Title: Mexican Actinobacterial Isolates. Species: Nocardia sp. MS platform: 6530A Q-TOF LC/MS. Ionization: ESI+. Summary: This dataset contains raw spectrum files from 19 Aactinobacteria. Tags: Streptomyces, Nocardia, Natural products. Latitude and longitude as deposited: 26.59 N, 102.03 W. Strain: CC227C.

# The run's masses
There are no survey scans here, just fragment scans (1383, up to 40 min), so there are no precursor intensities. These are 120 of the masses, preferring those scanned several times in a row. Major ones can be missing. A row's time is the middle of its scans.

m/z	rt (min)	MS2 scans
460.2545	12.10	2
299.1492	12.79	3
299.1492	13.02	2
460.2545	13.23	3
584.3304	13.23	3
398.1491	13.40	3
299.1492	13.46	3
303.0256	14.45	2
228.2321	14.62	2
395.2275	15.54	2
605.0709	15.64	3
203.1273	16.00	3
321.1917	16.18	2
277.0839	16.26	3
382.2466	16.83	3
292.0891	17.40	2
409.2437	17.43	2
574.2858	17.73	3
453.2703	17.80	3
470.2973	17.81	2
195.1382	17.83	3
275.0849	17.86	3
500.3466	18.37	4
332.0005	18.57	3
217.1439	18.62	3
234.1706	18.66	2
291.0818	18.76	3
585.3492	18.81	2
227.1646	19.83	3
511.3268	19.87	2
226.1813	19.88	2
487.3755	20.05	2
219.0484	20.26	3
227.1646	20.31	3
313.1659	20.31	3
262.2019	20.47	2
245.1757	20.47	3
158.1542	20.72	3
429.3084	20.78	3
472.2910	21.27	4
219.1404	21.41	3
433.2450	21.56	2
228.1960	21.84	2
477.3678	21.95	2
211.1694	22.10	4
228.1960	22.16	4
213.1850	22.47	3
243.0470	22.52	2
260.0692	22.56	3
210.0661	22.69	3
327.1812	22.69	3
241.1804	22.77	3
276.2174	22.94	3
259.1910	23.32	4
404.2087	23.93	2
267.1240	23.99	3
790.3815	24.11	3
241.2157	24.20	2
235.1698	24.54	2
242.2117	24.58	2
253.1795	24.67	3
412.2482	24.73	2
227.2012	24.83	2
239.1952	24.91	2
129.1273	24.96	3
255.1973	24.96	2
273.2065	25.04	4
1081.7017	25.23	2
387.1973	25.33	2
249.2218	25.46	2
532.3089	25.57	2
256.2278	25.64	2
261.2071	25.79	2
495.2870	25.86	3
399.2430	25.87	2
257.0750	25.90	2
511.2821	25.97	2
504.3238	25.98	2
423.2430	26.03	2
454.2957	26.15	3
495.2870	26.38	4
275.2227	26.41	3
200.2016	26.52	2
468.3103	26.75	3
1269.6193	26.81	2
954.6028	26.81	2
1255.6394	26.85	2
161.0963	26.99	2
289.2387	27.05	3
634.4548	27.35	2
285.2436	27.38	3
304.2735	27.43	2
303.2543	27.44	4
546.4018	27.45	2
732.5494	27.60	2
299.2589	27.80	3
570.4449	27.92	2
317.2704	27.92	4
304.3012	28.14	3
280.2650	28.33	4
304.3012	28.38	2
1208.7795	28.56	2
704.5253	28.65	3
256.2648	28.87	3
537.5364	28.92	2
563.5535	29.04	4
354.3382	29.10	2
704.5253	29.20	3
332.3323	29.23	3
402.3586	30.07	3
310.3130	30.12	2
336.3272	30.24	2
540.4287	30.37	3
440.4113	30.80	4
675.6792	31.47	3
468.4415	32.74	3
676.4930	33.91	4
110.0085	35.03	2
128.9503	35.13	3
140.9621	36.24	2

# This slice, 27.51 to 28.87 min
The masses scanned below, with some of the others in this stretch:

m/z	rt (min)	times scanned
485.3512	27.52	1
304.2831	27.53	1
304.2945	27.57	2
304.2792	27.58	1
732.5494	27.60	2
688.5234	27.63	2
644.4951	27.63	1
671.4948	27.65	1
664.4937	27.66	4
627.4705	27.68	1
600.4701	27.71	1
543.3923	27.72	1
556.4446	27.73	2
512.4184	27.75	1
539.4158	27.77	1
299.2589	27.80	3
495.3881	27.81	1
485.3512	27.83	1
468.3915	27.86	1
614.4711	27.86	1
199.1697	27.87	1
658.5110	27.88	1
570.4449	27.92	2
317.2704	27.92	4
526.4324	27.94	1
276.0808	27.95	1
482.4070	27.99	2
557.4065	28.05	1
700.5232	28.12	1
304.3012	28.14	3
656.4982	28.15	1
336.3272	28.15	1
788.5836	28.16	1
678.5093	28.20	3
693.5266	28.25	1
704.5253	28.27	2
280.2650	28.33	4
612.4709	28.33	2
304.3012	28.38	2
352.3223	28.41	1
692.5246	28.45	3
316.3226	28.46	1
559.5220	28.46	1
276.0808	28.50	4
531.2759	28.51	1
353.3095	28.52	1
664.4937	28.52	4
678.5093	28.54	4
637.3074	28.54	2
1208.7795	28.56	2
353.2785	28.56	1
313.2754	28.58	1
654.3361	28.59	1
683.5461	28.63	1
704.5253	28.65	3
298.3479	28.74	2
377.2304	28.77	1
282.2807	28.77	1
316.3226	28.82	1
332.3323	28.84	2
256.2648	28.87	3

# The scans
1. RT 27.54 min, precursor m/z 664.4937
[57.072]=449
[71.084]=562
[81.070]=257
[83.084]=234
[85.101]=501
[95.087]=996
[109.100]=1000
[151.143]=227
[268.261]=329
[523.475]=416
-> PE 30:0, C35H70NO8P, [M+H]+; phosphatidylethanolamine by its class-specific fragments. Sum composition; the individual chains are not resolved.
Annotated peaks: 71.084 = C5H11+ | 81.070 = C6H9+ | 83.084 = C6H11+ | 85.101 = C6H13+ | 95.087 = C7H11+ | 109.100 = C8H13+ | 268.261 = C17H34NO+ | 523.475 = C33H63O4+

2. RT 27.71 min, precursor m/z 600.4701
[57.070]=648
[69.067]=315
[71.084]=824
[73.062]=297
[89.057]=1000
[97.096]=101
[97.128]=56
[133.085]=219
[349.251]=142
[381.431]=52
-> Tentative composition C30H66NO10+. This ion alone may not settle the call. Some main peaks are unassigned, so the spectrum may be mixed.

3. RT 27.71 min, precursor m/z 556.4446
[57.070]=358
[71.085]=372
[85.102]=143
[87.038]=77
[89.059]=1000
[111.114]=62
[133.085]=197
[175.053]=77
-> [M+NH4]+ of C28H58O9; probably Octaethylene glycol monododecyl ether, CCCCCCCCCCCCOCCOCCOCCOCCOCCOCCOCCOCCO or a near isomer. Likely class: Organooxygen compounds.
Annotated peaks: 57.070 = C4H9+ | 71.085 = C5H11+ | 85.102 = C6H13+ | 89.059 = C4H9O2+ | 133.085 = C6H13O3+

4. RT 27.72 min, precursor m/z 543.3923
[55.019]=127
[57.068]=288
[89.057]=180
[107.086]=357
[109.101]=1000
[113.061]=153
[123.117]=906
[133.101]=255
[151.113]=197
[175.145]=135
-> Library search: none. Formula: undetermined. Small ions: 55.019 C3H3O+.

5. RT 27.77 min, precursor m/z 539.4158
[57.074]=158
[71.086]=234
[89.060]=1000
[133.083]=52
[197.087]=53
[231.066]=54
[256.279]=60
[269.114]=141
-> Comes out with scan 3, and together they fit one molecule, C28H58O9, as [M+NH4]+ there and [M+H]+ here. Tentatively Octaethylene glycol monododecyl ether, CCCCCCCCCCCCOCCOCCOCCOCCOCCOCCOCCOCCO or a related isomer (C28H58O9, [M+H]+). Likely class: Organooxygen compounds.
Annotated peaks: 71.086 = C5H11+ | 89.060 = C4H9O2+

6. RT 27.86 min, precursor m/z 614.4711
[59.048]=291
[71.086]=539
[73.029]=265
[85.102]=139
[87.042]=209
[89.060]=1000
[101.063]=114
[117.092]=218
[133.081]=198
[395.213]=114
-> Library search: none. Formula: undetermined. Small ions: 89.060 C4H9O2+, 85.102 C6H13+, 73.029 C3H5O2+, 71.086 C5H11+, 59.048 C3H7O+.

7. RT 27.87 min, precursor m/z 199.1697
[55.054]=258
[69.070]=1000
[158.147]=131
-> Likely formula C12H22O2 ([M+H]+, ion C12H23O2+).
Ranked candidates for C12H22O2 [M+H]+: 5-Dodecanolide, CCCCCCCC1CCCC(=O)O1: 34% | 2-Octenyl butyrate, CCCCCC=CCOC(=O)CCC: 5% | other: 61%
Annotated peaks: 55.054 = C4H7+ | 69.070 = C5H9+

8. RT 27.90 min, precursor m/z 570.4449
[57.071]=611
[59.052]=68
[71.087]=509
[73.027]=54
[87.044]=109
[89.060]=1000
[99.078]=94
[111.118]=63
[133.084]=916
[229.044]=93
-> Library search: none. Formula: undetermined. Small ions: 111.118 C8H15+, 89.060 C4H9O2+, 87.044 C4H7O2+, 73.027 C3H5O2+, 71.087 C5H11+, 57.071 C4H9+.

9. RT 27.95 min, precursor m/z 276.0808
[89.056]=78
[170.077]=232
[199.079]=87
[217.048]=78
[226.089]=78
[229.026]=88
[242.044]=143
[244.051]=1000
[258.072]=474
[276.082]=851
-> Likely Collismycin A, COc1cc(-c2ccccn2)nc(C=NO)c1SC (C13H13N3O2S, [M+H]+).
Ranked candidates for C13H13N3O2S [M+H]+: Collismycin A, COc1cc(-c2ccccn2)nc(C=NO)c1SC: 81% | other: 19%
Annotated peaks: 244.051 = C12H10N3OS+ | 258.072 = C13H12N3OS+ | 276.082 = precursor

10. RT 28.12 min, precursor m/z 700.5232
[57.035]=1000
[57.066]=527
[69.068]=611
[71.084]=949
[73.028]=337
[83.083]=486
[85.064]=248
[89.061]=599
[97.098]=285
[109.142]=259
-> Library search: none. Formula: undetermined. Small ions: 89.061 C4H9O2+, 73.028 C3H5O2+, 71.084 C5H11+, 69.068 C5H9+, 57.035 C3H5O+.

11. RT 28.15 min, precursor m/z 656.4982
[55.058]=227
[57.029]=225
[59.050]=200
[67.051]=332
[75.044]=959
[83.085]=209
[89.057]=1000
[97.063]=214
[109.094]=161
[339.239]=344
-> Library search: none. Formula: undetermined. Small ions: 83.085 C6H11+, 75.044 C3H7O2+, 59.050 C3H7O+.

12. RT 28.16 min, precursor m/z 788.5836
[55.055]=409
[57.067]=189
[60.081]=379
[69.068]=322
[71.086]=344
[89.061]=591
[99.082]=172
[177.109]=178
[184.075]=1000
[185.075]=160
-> Tentative composition C43H83NO9P+.
Annotated peaks: 55.055 = C4H7+ | 60.081 = C3H10N+ | 69.068 = C5H9+ | 71.086 = C5H11+ | 99.082 = C6H11O+

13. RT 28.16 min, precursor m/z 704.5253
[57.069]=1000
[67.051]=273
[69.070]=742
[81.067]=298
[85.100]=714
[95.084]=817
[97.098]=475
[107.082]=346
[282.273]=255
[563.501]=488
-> Level 3: PE 33:1 | C38H74NO8P | [M+H]+.
Annotated peaks: 57.069 = C4H9+ | 69.070 = C5H9+ | 85.100 = C6H13+ | 95.084 = C7H11+ | 563.501 = C36H67O4+

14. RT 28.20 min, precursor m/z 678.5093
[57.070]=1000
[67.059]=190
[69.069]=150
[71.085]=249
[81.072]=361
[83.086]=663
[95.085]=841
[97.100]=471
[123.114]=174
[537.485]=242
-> The ion is C36H73NO8P+. Likely class: Glycerophospholipids.
Annotated peaks: 57.070 = C4H9+ | 69.069 = C5H9+ | 71.085 = C5H11+ | 83.086 = C6H11+ | 95.085 = C7H11+ | 97.100 = C7H13+ | 537.485 = C34H65O4+

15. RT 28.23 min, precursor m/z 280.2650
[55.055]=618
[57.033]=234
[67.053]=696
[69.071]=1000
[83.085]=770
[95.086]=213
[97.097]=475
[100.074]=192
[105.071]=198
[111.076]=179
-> The ion is C18H34NO+.
Annotated peaks: 55.055 = C4H7+ | 57.033 = C3H5O+ | 67.053 = C5H7+ | 69.071 = C5H9+ | 83.085 = C6H11+ | 95.086 = C7H11+ | 105.071 = C8H9+

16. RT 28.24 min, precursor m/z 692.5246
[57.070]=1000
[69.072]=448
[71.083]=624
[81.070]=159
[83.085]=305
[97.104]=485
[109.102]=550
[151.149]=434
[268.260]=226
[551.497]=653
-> Lipid: PE 32:0 (C37H74NO8P, [M+H]+).
Annotated peaks: 57.070 = C4H9+ | 81.070 = C6H9+ | 83.085 = C6H11+ | 109.102 = C8H13+ | 151.149 = C11H19+

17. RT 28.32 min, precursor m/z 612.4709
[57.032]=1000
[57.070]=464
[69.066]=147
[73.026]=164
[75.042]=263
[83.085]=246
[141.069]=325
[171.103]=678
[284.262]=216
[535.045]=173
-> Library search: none. Formula: undetermined. Small ions: 83.085 C6H11+, 75.042 C3H7O2+, 57.070 C4H9+, 57.032 C3H5O+.

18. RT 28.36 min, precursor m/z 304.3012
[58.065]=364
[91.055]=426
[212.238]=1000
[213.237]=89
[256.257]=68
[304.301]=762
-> [M]+ of C21H38N: Benzododecinium, CCCCCCCCCCCC[N+](C)(C)Cc1ccccc1, or an isomer much like it. Likely class: Benzene and substituted derivatives.
Annotated peaks: 58.065 = C3H8N+ | 91.055 = C7H7+ | 212.238 = C14H30N+ | 304.301 = precursor

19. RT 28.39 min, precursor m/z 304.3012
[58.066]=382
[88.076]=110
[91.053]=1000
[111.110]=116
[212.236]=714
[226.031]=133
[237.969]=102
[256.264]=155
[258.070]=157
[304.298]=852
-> The ion is C21H38N+. Likely class: Benzene and substituted derivatives. This scan alone may not settle the call.
Annotated peaks: 58.066 = C3H8N+ | 91.053 = C7H7+ | 212.236 = C14H30N+ | 304.298 = precursor

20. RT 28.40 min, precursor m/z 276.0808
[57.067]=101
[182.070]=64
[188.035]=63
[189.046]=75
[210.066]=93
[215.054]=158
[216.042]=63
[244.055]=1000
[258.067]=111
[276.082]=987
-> [M+H]+ of C13H13N3O2S. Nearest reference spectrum Collismycin A, COc1cc(-c2ccccn2)nc(C=NO)c1SC; the fit is partial, so an isomer is as likely. Belongs to Organoheterocyclic compounds > Pyridines and derivatives.
Annotated peaks: 182.070 = C11H8N3+ | 210.066 = C12H8N3O+ | 244.055 = C12H10N3OS+ | 258.067 = C13H12N3OS+ | 276.082 = precursor

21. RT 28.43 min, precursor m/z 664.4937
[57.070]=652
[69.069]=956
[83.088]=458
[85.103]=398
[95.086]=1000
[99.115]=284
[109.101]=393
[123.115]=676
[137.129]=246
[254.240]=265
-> The ion is C35H71NO8P+. Likely class: Glycerophospholipids.
Annotated peaks: 57.070 = C4H9+ | 69.069 = C5H9+ | 95.086 = C7H11+ | 109.101 = C8H13+ | 123.115 = C9H15+

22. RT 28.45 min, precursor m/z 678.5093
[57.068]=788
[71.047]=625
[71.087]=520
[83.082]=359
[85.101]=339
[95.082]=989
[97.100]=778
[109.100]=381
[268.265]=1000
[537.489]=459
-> phosphatidylethanolamine; PE 31:0; C36H72NO8P; [M+H]+.
Annotated peaks: 57.068 = C4H9+ | 71.087 = C5H11+ | 85.101 = C6H13+ | 97.100 = C7H13+ | 109.100 = C8H13+ | 268.265 = C17H34NO+ | 537.489 = C34H65O4+

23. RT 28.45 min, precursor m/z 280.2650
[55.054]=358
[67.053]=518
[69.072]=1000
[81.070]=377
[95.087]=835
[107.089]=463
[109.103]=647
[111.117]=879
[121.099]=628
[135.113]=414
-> The ion is C18H34NO+.
Annotated peaks: 55.054 = C4H7+ | 67.053 = C5H7+ | 69.072 = C5H9+ | 81.070 = C6H9+ | 95.087 = C7H11+ | 109.103 = C8H13+ | 111.117 = C8H15+

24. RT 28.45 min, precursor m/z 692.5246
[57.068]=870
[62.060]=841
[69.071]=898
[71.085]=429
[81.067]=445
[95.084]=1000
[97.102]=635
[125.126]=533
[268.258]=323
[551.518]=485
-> Likely formula C37H74NO8P ([M+H]+, ion C37H75NO8P+). Likely class: Glycerophospholipids.
Annotated peaks: 57.068 = C4H9+ | 62.060 = C2H8NO+ | 69.071 = C5H9+ | 71.085 = C5H11+ | 95.084 = C7H11+ | 97.102 = C7H13+

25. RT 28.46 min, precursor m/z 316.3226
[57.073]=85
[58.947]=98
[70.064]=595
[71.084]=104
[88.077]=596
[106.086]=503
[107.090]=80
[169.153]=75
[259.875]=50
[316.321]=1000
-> The ion is C19H42NO2+.
Annotated peaks: 71.084 = C5H11+ | 316.321 = precursor

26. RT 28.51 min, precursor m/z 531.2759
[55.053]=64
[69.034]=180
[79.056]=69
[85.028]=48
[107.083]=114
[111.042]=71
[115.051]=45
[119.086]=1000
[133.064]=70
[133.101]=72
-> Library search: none. Formula: undetermined. Small ions: 79.056 C6H7+, 55.053 C4H7+.

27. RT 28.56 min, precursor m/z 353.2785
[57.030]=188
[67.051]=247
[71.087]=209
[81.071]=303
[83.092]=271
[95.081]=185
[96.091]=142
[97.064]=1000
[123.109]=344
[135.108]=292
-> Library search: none. Formula: undetermined. Small ions: 81.071 C6H9+, 71.087 C5H11+.

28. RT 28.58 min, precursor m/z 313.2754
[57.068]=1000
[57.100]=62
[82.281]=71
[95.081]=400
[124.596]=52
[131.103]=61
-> Tentative composition C19H37O3+.
Annotated peaks: 57.068 = C4H9+

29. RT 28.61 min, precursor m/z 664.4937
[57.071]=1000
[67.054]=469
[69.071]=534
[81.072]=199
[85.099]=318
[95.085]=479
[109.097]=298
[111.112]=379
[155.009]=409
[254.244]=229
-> The ion is C35H71NO8P+. Likely class: Glycerophospholipids.
Annotated peaks: 57.071 = C4H9+ | 67.054 = C5H7+ | 69.071 = C5H9+ | 95.085 = C7H11+ | 155.009 = C3H8O5P+

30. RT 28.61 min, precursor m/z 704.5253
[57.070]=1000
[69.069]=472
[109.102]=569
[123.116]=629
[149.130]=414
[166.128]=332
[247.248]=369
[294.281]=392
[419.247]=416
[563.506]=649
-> PE 33:1, C38H74NO8P, [M+H]+; phosphatidylethanolamine by its class-specific fragments.
Annotated peaks: 57.070 = C4H9+ | 69.069 = C5H9+ | 109.102 = C8H13+ | 123.116 = C9H15+ | 294.281 = C19H36NO+ | 563.506 = C36H67O4+

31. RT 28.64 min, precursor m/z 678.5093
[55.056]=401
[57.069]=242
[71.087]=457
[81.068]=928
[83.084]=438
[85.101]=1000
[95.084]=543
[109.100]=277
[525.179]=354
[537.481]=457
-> phosphatidylethanolamine; PE 31:0; C36H72NO8P; [M+H]+.
Annotated peaks: 55.056 = C4H7+ | 57.069 = C4H9+ | 71.087 = C5H11+ | 81.068 = C6H9+ | 83.084 = C6H11+ | 85.101 = C6H13+ | 95.084 = C7H11+ | 109.100 = C8H13+

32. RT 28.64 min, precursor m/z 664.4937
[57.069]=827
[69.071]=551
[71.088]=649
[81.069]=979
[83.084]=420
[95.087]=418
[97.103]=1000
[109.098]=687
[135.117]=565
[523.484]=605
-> The ion is C35H71NO8P+. Likely class: Glycerophospholipids.
Annotated peaks: 57.069 = C4H9+ | 69.071 = C5H9+ | 81.069 = C6H9+ | 83.084 = C6H11+ | 97.103 = C7H13+ | 135.117 = C10H15+

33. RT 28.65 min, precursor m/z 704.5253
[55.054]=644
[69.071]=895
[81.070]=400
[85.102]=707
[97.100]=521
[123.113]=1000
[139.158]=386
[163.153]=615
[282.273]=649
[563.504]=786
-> Level 3: PE 33:1 | C38H74NO8P | [M+H]+. Only the total of carbons and double bonds is known.
Annotated peaks: 55.054 = C4H7+ | 69.071 = C5H9+ | 81.070 = C6H9+ | 85.102 = C6H13+ | 97.100 = C7H13+ | 563.504 = C36H67O4+

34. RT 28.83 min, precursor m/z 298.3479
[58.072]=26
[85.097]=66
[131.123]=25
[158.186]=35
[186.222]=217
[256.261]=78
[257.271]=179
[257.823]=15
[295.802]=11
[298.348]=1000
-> Tentative composition C20H44N+.

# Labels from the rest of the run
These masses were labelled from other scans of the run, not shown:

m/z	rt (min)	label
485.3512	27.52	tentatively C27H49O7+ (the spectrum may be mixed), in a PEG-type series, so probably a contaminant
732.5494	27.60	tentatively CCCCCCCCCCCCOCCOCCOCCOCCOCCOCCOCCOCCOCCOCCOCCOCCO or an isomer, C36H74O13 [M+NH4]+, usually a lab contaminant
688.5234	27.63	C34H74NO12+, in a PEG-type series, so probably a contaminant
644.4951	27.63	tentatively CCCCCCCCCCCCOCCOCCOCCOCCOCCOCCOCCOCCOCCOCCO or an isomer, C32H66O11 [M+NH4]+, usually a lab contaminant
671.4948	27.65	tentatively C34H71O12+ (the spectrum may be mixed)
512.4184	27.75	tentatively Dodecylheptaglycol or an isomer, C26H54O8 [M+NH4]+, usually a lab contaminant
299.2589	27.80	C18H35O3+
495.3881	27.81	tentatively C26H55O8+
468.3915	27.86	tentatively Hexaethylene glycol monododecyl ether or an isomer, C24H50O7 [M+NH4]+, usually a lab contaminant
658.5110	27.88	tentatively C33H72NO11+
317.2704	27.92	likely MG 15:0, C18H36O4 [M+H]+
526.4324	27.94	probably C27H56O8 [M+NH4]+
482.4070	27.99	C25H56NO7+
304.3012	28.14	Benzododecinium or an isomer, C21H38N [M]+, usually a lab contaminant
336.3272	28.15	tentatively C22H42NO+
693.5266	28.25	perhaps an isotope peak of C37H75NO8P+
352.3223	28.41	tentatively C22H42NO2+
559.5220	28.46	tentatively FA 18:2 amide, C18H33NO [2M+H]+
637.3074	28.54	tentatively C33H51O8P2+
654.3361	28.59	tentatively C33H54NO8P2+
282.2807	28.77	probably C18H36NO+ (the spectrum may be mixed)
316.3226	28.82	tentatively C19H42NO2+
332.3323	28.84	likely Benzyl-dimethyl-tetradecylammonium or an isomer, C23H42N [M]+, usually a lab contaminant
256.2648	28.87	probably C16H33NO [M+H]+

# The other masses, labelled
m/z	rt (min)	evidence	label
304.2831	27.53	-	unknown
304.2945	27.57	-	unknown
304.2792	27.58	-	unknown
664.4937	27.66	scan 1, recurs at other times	PE 30:0, C35H70NO8P [M+H]+ (perhaps background, or a peak's tail)
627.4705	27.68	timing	probably [M+H]+ of the molecule that gives 644.4951 (tentatively CCCCCCCCCCCCOCCOCCOCCOCCOCCOCCOCCOCCOCCOCCO or an isomer), usually a lab contaminant
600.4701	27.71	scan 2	tentatively C30H66NO10+ (the spectrum may be mixed), in a PEG-type series, so probably a contaminant
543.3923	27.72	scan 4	unknown
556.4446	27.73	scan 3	likely Octaethylene glycol monododecyl ether or an isomer, C28H58O9 [M+NH4]+, usually a lab contaminant
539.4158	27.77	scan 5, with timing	probably [M+H]+ of the molecule that gives 556.4446 (likely Octaethylene glycol monododecyl ether or an isomer), usually a lab contaminant
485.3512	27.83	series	probably a PEG-type polymer or detergent, one of a series with steps of C2H4O
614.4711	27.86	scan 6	unknown
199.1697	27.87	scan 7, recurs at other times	probably C12H22O2 [M+H]+ (perhaps background, or a peak's tail)
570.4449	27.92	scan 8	unknown
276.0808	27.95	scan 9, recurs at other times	likely Collismycin A, C13H13N3O2S [M+H]+ (perhaps background, or a peak's tail)
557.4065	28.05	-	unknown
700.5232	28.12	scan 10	unknown
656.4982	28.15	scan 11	unknown
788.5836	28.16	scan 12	tentatively C43H83NO9P+
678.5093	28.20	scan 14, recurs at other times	C36H73NO8P+ (perhaps background, or a peak's tail)
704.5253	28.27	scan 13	PE 33:1, C38H74NO8P [M+H]+
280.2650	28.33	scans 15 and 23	C18H34NO+
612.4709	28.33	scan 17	unknown
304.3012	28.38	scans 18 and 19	Benzododecinium or an isomer, C21H38N [M]+, usually a lab contaminant
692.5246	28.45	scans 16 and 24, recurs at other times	PE 32:0, C37H74NO8P [M+H]+ (perhaps background, or a peak's tail)
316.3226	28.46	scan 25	C19H42NO2+
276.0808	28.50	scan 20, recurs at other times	tentatively Collismycin A or an isomer, C13H13N3O2S [M+H]+ (perhaps background, or a peak's tail)
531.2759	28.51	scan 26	unknown
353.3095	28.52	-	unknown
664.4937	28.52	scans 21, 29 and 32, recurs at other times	C35H71NO8P+ (perhaps background, or a peak's tail)
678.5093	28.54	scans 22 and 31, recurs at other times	PE 31:0, C36H72NO8P [M+H]+ (perhaps background, or a peak's tail)
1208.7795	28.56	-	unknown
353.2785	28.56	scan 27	unknown
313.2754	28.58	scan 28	tentatively C19H37O3+
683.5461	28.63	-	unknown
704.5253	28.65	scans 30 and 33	PE 33:1, C38H74NO8P [M+H]+
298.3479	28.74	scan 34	tentatively C20H44N+
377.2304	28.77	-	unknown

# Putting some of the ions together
- At 27.63 min, 2 masses probably come from one molecule, tentatively CCCCCCCCCCCCOCCOCCOCCOCCOCCOCCOCCOCCOCCOCCO or an isomer (C32H66O11), usually a lab contaminant: 644.4951 [M+NH4]+ and 627.4705 [M+H]+.
- At 27.73 min, 2 masses probably come from one molecule, likely Octaethylene glycol monododecyl ether or an isomer (C28H58O9), usually a lab contaminant: 556.4446 [M+NH4]+ and 539.4158 [M+H]+.